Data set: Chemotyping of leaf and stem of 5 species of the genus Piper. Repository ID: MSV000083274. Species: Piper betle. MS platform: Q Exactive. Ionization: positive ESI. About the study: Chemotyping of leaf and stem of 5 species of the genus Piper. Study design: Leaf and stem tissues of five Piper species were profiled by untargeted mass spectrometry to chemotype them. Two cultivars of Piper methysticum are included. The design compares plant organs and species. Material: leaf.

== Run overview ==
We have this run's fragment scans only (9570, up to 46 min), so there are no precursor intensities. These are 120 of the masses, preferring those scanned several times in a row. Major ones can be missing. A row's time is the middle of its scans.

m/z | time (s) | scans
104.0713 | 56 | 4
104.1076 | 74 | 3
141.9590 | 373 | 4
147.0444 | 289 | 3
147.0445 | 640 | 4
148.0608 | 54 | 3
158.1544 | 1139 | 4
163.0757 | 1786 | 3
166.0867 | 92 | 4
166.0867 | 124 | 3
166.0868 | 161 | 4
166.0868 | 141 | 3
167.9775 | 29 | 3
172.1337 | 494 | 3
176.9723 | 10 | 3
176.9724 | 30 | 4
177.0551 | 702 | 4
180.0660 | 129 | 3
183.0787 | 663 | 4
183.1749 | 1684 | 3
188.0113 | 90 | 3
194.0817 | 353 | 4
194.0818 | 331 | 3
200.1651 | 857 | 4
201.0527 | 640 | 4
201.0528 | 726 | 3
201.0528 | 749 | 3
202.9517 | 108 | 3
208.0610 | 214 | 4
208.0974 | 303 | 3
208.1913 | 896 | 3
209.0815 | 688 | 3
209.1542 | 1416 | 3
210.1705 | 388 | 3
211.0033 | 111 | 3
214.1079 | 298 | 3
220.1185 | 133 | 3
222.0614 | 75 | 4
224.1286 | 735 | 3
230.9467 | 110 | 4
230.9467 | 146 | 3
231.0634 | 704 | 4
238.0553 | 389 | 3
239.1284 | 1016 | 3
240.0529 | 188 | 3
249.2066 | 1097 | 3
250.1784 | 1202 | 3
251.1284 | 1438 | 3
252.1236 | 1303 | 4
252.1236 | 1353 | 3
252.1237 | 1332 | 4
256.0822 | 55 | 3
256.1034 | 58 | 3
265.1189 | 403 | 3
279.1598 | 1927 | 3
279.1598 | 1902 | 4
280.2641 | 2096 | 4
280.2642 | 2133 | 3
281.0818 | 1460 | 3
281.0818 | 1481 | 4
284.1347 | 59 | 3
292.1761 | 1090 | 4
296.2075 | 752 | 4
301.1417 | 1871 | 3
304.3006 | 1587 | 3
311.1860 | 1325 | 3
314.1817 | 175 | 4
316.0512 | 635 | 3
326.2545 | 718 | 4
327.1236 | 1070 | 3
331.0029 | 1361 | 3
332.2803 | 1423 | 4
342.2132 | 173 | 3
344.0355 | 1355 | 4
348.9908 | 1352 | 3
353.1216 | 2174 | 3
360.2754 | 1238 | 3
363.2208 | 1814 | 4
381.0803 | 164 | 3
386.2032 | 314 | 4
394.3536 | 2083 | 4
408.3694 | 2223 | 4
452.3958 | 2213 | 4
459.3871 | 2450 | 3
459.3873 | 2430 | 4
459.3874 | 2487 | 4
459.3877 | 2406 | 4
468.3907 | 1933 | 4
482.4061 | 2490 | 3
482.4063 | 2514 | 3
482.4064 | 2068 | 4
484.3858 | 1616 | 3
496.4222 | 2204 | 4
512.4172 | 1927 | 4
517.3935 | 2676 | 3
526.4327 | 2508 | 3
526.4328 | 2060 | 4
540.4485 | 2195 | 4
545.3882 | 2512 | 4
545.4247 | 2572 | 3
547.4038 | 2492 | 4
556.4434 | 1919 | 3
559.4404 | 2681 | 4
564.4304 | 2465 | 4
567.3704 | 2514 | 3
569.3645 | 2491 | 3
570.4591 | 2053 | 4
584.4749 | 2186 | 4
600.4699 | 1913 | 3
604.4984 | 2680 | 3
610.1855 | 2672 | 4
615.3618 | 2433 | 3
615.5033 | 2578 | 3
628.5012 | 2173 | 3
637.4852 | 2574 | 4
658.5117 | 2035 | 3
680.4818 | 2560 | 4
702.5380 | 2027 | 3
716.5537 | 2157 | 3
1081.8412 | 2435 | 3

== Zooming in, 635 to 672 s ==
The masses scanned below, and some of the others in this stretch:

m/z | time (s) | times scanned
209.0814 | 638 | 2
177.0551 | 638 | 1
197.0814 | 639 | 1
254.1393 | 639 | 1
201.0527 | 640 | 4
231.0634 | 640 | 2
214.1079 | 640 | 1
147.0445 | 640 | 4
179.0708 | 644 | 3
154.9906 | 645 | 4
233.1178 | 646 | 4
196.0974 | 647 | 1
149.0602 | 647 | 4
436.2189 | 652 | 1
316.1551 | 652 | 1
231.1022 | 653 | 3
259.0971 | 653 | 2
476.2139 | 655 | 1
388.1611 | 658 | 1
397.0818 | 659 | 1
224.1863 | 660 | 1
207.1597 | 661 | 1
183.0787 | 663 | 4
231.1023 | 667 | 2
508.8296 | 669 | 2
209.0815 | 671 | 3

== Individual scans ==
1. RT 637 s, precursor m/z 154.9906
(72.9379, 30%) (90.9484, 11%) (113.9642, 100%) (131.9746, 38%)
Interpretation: Likely inorganic or metal-containing ion. (p = 0.80)

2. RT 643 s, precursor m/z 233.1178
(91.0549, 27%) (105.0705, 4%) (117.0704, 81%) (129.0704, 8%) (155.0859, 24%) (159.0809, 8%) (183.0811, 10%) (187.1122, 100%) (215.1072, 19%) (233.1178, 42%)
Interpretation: Level 2: Dihydrokavain | C14H16O3 | [M+H]+ | COC1=CC(=O)OC(CCc2ccccc2)C1.
Assigned peaks: 91.0549 = C7H7+ benzyl/tropylium; 105.0705 = C8H9+; 117.0704 = C9H9+; 129.0704 = C10H9+; 155.0859 = C12H11+ loss of C2H6O3; 159.0809 = C11H11O+ loss of C3H6O2; 183.0811 = C13H11O+; 187.1122 = C13H15O+ loss of CH2O2; 215.1072 = C14H15O2+ loss of H2O; 233.1178 = C14H17O3+ (precursor)

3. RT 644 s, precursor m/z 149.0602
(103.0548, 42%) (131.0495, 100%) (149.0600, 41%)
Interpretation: The ion is C9H9O2+. (p = 1.00).
Assigned peaks: 103.0548 = C8H7+ loss of CH2O2; 131.0495 = C9H7O+ loss of H2O; 149.0600 = C9H9O2+ (precursor)

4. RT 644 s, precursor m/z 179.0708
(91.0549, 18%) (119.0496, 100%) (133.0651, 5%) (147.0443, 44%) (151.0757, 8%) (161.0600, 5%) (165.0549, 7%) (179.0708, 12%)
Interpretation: The ion is C10H11O3+. (p = 1.00).
Assigned peaks: 91.0549 = C7H7+ loss of C3H4O3; 119.0496 = C8H7O+ loss of C2H4O2; 133.0651 = C9H9O+ loss of CH2O2; 147.0443 = C9H7O2+ loss of CH4O; 151.0757 = C9H11O2+ loss of CO; 161.0600 = C10H9O2+ loss of H2O; 165.0549 = C9H9O3+ loss of CH2; 179.0708 = C10H11O3+ (precursor)

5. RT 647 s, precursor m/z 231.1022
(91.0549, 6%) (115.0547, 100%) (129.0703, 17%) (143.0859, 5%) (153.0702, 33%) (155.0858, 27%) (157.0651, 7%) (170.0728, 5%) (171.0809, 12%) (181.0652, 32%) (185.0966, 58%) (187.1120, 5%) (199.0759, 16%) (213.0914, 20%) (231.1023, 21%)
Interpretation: Neutral formula C14H14O3 ([M+H]+); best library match Kawain, SMILES COC1=CC(=O)OC(C=Cc2ccccc2)C1.
Assigned peaks: 91.0549 = C7H7+ benzyl/tropylium; 115.0547 = C9H7+; 129.0703 = C10H9+; 143.0859 = C11H11+ loss of C3H4O3; 153.0702 = C12H9+ loss of C2H6O3; 155.0858 = C12H11+ loss of C2H4O3; 157.0651 = C11H9O+ loss of C3H6O2; 171.0809 = C12H11O+ loss of C2H4O2; 181.0652 = C13H9O+; 185.0966 = C13H13O+ loss of CH2O2; 187.1120 = C13H15O+ loss of CO2; 199.0759 = C13H11O2+ loss of CH4O; 213.0914 = C14H13O2+ loss of H2O; 231.1023 = C14H15O3+ (precursor)

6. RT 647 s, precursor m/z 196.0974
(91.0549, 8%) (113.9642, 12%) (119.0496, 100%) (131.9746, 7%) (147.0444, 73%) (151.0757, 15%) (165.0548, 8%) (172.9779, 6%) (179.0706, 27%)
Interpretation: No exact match. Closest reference: 6,7-Dimethoxy-1,2,3,4-tetrahydroisoquinoline, COc1cc2c(cc1OC)CNCC2 ([M+H]+ 194.1176), shifted by +1.9793 (+O -CH2). Formula C10H13NO3, [M+H]+. The scaffold is a hypothesis.
Assigned peaks: 91.0549 = C7H7+; 119.0496 = C8H7O+ loss of C2H7NO2; 147.0444 = C9H7O2+; 151.0757 = C9H11O2+ loss of CH3NO; 165.0548 = C9H9O3+ loss of CH5N; 179.0706 = C10H11O3+ loss of NH3

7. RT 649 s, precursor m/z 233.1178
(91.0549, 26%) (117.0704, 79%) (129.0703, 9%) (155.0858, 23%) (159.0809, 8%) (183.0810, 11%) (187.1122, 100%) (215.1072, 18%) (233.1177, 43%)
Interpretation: Dihydrokavain, C14H16O3, [M+H]+, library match (level 2). SMILES COC1=CC(=O)OC(CCc2ccccc2)C1.
Assigned peaks: 91.0549 = C7H7+ benzyl/tropylium; 117.0704 = C9H9+; 129.0703 = C10H9+; 155.0858 = C12H11+ loss of C2H6O3; 159.0809 = C11H11O+ loss of C3H6O2; 183.0810 = C13H11O+; 187.1122 = C13H15O+ loss of CH2O2; 215.1072 = C14H15O2+ loss of H2O; 233.1177 = C14H17O3+ (precursor)

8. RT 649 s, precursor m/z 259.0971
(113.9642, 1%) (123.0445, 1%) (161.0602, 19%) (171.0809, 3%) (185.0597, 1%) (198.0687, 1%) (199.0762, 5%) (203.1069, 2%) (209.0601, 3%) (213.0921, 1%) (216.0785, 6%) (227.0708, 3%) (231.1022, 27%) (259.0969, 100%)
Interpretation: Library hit: Yangonin; C15H14O4; [M+H]+; COc1ccc(C=Cc2cc(OC)cc(=O)o2)cc1.
Assigned peaks: 123.0445 = C7H7O2+; 161.0602 = C10H9O2+ loss of C5H6O2; 171.0809 = C12H11O+ loss of C3H4O3; 185.0597 = C12H9O2+ loss of C3H6O2; 199.0762 = C13H11O2+ loss of C2H4O2; 203.1069 = C13H15O2+ loss of C2O2; 209.0601 = C14H9O2+; 213.0921 = C14H13O2+ loss of CH2O2; 216.0785 = C13H12O3+•; 227.0708 = C14H11O3+ loss of CH4O; 231.1022 = C14H15O3+ loss of CO; 259.0969 = C15H15O4+ (precursor)

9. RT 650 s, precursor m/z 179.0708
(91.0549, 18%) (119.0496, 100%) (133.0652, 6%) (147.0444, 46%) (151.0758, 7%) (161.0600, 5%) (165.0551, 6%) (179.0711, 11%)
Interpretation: The ion is C10H11O3+. (p = 1.00).
Assigned peaks: 91.0549 = C7H7+ loss of C3H4O3; 119.0496 = C8H7O+ loss of C2H4O2; 133.0652 = C9H9O+ loss of CH2O2; 147.0444 = C9H7O2+ loss of CH4O; 151.0758 = C9H11O2+ loss of CO; 161.0600 = C10H9O2+ loss of H2O; 165.0551 = C9H9O3+ loss of CH2; 179.0711 = C10H11O3+ (precursor)

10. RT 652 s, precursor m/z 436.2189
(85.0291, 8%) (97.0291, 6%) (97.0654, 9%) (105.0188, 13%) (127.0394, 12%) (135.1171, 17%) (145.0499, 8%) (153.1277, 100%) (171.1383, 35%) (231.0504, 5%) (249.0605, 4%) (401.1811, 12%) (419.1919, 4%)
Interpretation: Likely formula C19H30O10 ([M+NH4]+, ion C19H34NO10+). (p = 0.90).
Assigned peaks: 85.0291 = C4H5O2+; 97.0291 = C5H5O2+; 97.0654 = C6H9O+; 105.0188 = C3H5O4+; 127.0394 = C6H7O3+; 135.1171 = C10H15+; 145.0499 = C6H9O4+; 153.1277 = C10H17O+; 171.1383 = C10H19O2+; 231.0504 = C9H11O7+; 249.0605 = C9H13O8+; 401.1811 = C19H29O9+ loss of H2O + NH3; 419.1919 = C19H31O10+ loss of NH3

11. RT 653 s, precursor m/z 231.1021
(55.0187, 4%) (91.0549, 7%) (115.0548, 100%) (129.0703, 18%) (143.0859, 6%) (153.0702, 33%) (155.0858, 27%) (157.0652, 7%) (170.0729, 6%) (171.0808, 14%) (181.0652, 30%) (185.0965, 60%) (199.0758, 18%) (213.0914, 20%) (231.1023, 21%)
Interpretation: Level 2: Kawain | C14H14O3 | [M+H]+ | c1ccccc1C=CC1CC(OC)=CC(=O)O1.
Assigned peaks: 55.0187 = C3H3O+; 91.0549 = C7H7+ benzyl/tropylium; 115.0548 = C9H7+; 129.0703 = C10H9+; 143.0859 = C11H11+ loss of C3H4O3; 153.0702 = C12H9+ loss of C2H6O3; 155.0858 = C12H11+ loss of C2H4O3; 157.0652 = C11H9O+ loss of C3H6O2; 171.0808 = C12H11O+ loss of C2H4O2; 181.0652 = C13H9O+; 185.0965 = C13H13O+ loss of CH2O2; 199.0758 = C13H11O2+ loss of CH4O; 213.0914 = C14H13O2+ loss of H2O; 231.1023 = C14H15O3+ (precursor)

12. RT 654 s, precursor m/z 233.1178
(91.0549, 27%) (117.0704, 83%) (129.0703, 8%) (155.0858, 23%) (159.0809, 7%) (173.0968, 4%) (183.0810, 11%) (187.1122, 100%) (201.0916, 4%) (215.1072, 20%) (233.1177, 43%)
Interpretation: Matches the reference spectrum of Dihydrokavain. Formula C14H16O3, ion [M+H]+, structure O=C1C=C(OC)CC(CCc2ccccc2)O1.
Assigned peaks: 91.0549 = C7H7+ benzyl/tropylium; 117.0704 = C9H9+; 129.0703 = C10H9+; 155.0858 = C12H11+ loss of C2H6O3; 159.0809 = C11H11O+ loss of C3H6O2; 173.0968 = C12H13O+ loss of C2H4O2; 183.0810 = C13H11O+; 187.1122 = C13H15O+ loss of CH2O2; 201.0916 = C13H13O2+ loss of CH4O; 215.1072 = C14H15O2+ loss of H2O; 233.1177 = C14H17O3+ (precursor)

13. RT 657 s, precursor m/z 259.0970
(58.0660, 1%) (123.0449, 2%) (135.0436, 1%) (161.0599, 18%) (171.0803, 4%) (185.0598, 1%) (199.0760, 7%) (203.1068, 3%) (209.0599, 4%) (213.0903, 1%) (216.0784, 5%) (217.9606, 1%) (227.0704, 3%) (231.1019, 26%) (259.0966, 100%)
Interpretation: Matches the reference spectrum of Yangonin. Formula C15H14O4, ion [M+H]+, structure c1(OC)cc(C=Cc2ccc(OC)cc2)oc(=O)c1.
Assigned peaks: 123.0449 = C7H7O2+; 135.0436 = C8H7O2+; 161.0599 = C10H9O2+ loss of C5H6O2; 171.0803 = C12H11O+ loss of C3H4O3; 185.0598 = C12H9O2+ loss of C3H6O2; 199.0760 = C13H11O2+ loss of C2H4O2; 203.1068 = C13H15O2+ loss of C2O2; 209.0599 = C14H9O2+; 216.0784 = C13H12O3+•; 227.0704 = C14H11O3+ loss of CH4O; 231.1019 = C14H15O3+ loss of CO; 259.0966 = C15H15O4+ (precursor)

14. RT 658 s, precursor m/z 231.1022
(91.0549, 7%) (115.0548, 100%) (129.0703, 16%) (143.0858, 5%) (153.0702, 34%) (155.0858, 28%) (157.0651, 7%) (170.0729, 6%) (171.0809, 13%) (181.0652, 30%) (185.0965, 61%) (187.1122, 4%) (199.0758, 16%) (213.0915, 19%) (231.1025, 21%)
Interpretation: C14H14O3, seen as [M+H]+. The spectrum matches Kawain, c1ccccc1C=CC1CC(OC)=CC(=O)O1 (MSI level 2).
Assigned peaks: 91.0549 = C7H7+ benzyl/tropylium; 115.0548 = C9H7+; 129.0703 = C10H9+; 143.0858 = C11H11+ loss of C3H4O3; 153.0702 = C12H9+ loss of C2H6O3; 155.0858 = C12H11+ loss of C2H4O3; 157.0651 = C11H9O+ loss of C3H6O2; 171.0809 = C12H11O+ loss of C2H4O2; 181.0652 = C13H9O+; 185.0965 = C13H13O+ loss of CH2O2; 187.1122 = C13H15O+ loss of CO2; 199.0758 = C13H11O2+ loss of CH4O; 213.0915 = C14H13O2+ loss of H2O; 231.1025 = C14H15O3+ (precursor)

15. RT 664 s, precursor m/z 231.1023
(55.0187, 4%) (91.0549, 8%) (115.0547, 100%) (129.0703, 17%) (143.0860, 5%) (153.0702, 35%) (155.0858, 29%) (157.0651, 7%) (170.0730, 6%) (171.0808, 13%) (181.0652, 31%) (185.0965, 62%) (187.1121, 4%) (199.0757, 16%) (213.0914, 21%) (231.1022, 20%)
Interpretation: C14H14O3, seen as [M+H]+. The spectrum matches Kawain, COC1=CC(=O)OC(C=Cc2ccccc2)C1 (MSI level 2).
Assigned peaks: 55.0187 = C3H3O+; 91.0549 = C7H7+ benzyl/tropylium; 115.0547 = C9H7+; 129.0703 = C10H9+; 143.0860 = C11H11+ loss of C3H4O3; 153.0702 = C12H9+ loss of C2H6O3; 155.0858 = C12H11+ loss of C2H4O3; 157.0651 = C11H9O+ loss of C3H6O2; 171.0808 = C12H11O+ loss of C2H4O2; 181.0652 = C13H9O+; 185.0965 = C13H13O+ loss of CH2O2; 187.1121 = C13H15O+ loss of CO2; 199.0757 = C13H11O2+ loss of CH4O; 213.0914 = C14H13O2+ loss of H2O; 231.1022 = C14H15O3+ (precursor)

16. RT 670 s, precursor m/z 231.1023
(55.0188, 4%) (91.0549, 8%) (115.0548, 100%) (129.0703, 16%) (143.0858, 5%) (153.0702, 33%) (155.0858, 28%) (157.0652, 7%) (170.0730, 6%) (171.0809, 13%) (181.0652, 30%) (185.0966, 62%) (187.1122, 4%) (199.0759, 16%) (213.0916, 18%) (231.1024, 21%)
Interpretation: Kawain, C14H14O3, [M+H]+, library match (level 2). SMILES C1(=O)C=C(OC)CC(C=Cc2ccccc2)O1.
Assigned peaks: 55.0188 = C3H3O+; 91.0549 = C7H7+ benzyl/tropylium; 115.0548 = C9H7+; 129.0703 = C10H9+; 143.0858 = C11H11+ loss of C3H4O3; 153.0702 = C12H9+ loss of C2H6O3; 155.0858 = C12H11+ loss of C2H4O3; 157.0652 = C11H9O+ loss of C3H6O2; 171.0809 = C12H11O+ loss of C2H4O2; 181.0652 = C13H9O+; 185.0966 = C13H13O+ loss of CH2O2; 187.1122 = C13H15O+ loss of CO2; 199.0759 = C13H11O2+ loss of CH4O; 213.0916 = C14H13O2+ loss of H2O; 231.1024 = C14H15O3+ (precursor)

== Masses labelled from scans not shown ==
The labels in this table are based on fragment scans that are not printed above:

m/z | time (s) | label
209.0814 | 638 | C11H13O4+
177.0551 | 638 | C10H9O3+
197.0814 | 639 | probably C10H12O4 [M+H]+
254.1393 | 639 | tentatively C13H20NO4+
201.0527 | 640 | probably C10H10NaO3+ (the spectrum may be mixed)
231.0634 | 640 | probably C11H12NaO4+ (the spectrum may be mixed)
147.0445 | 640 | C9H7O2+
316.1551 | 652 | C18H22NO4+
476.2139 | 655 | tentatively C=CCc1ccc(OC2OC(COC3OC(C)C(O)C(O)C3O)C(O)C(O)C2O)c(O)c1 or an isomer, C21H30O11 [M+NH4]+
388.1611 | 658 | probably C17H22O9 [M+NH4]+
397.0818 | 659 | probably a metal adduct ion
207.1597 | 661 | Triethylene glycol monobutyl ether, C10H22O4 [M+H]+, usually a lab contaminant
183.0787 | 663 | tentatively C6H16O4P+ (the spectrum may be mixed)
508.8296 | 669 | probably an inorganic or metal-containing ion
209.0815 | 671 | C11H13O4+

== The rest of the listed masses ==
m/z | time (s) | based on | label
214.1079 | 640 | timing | probably [M+NH4]+ of the molecule that gives 197.0814 (C10H12O4)
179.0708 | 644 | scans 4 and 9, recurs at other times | C10H11O3+ (perhaps background, or a peak's tail)
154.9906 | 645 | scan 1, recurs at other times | probably an inorganic or metal-containing ion (perhaps background, or a peak's tail)
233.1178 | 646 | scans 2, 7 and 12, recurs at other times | putatively Dihydrokavain, C14H16O3 [M+H]+ (perhaps background, or a peak's tail)
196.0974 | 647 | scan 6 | probably C10H13NO3 [M+H]+
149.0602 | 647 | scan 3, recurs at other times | C9H9O2+ (perhaps background, or a peak's tail)
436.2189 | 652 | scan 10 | probably C19H30O10 [M+NH4]+
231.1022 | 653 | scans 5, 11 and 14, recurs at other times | putatively Kawain, C14H14O3 [M+H]+ (perhaps background, or a peak's tail)
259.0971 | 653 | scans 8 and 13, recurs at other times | putatively Yangonin, C15H14O4 [M+H]+ (perhaps background, or a peak's tail)
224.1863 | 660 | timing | probably [M+NH4]+ of the molecule that gives 207.1597 (Triethylene glycol monobutyl ether), usually a lab contaminant
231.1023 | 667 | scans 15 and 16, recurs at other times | putatively Kawain, C14H14O3 [M+H]+ (perhaps background, or a peak's tail)

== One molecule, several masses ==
- At 639 s, 2 masses probably come from one molecule, C10H12O4: 197.0814 [M+H]+ and 214.1079 [M+NH4]+.
- At 661 s, 2 masses probably come from one molecule, Triethylene glycol monobutyl ether (C10H22O4), usually a lab contaminant: 207.1597 [M+H]+ and 224.1863 [M+NH4]+.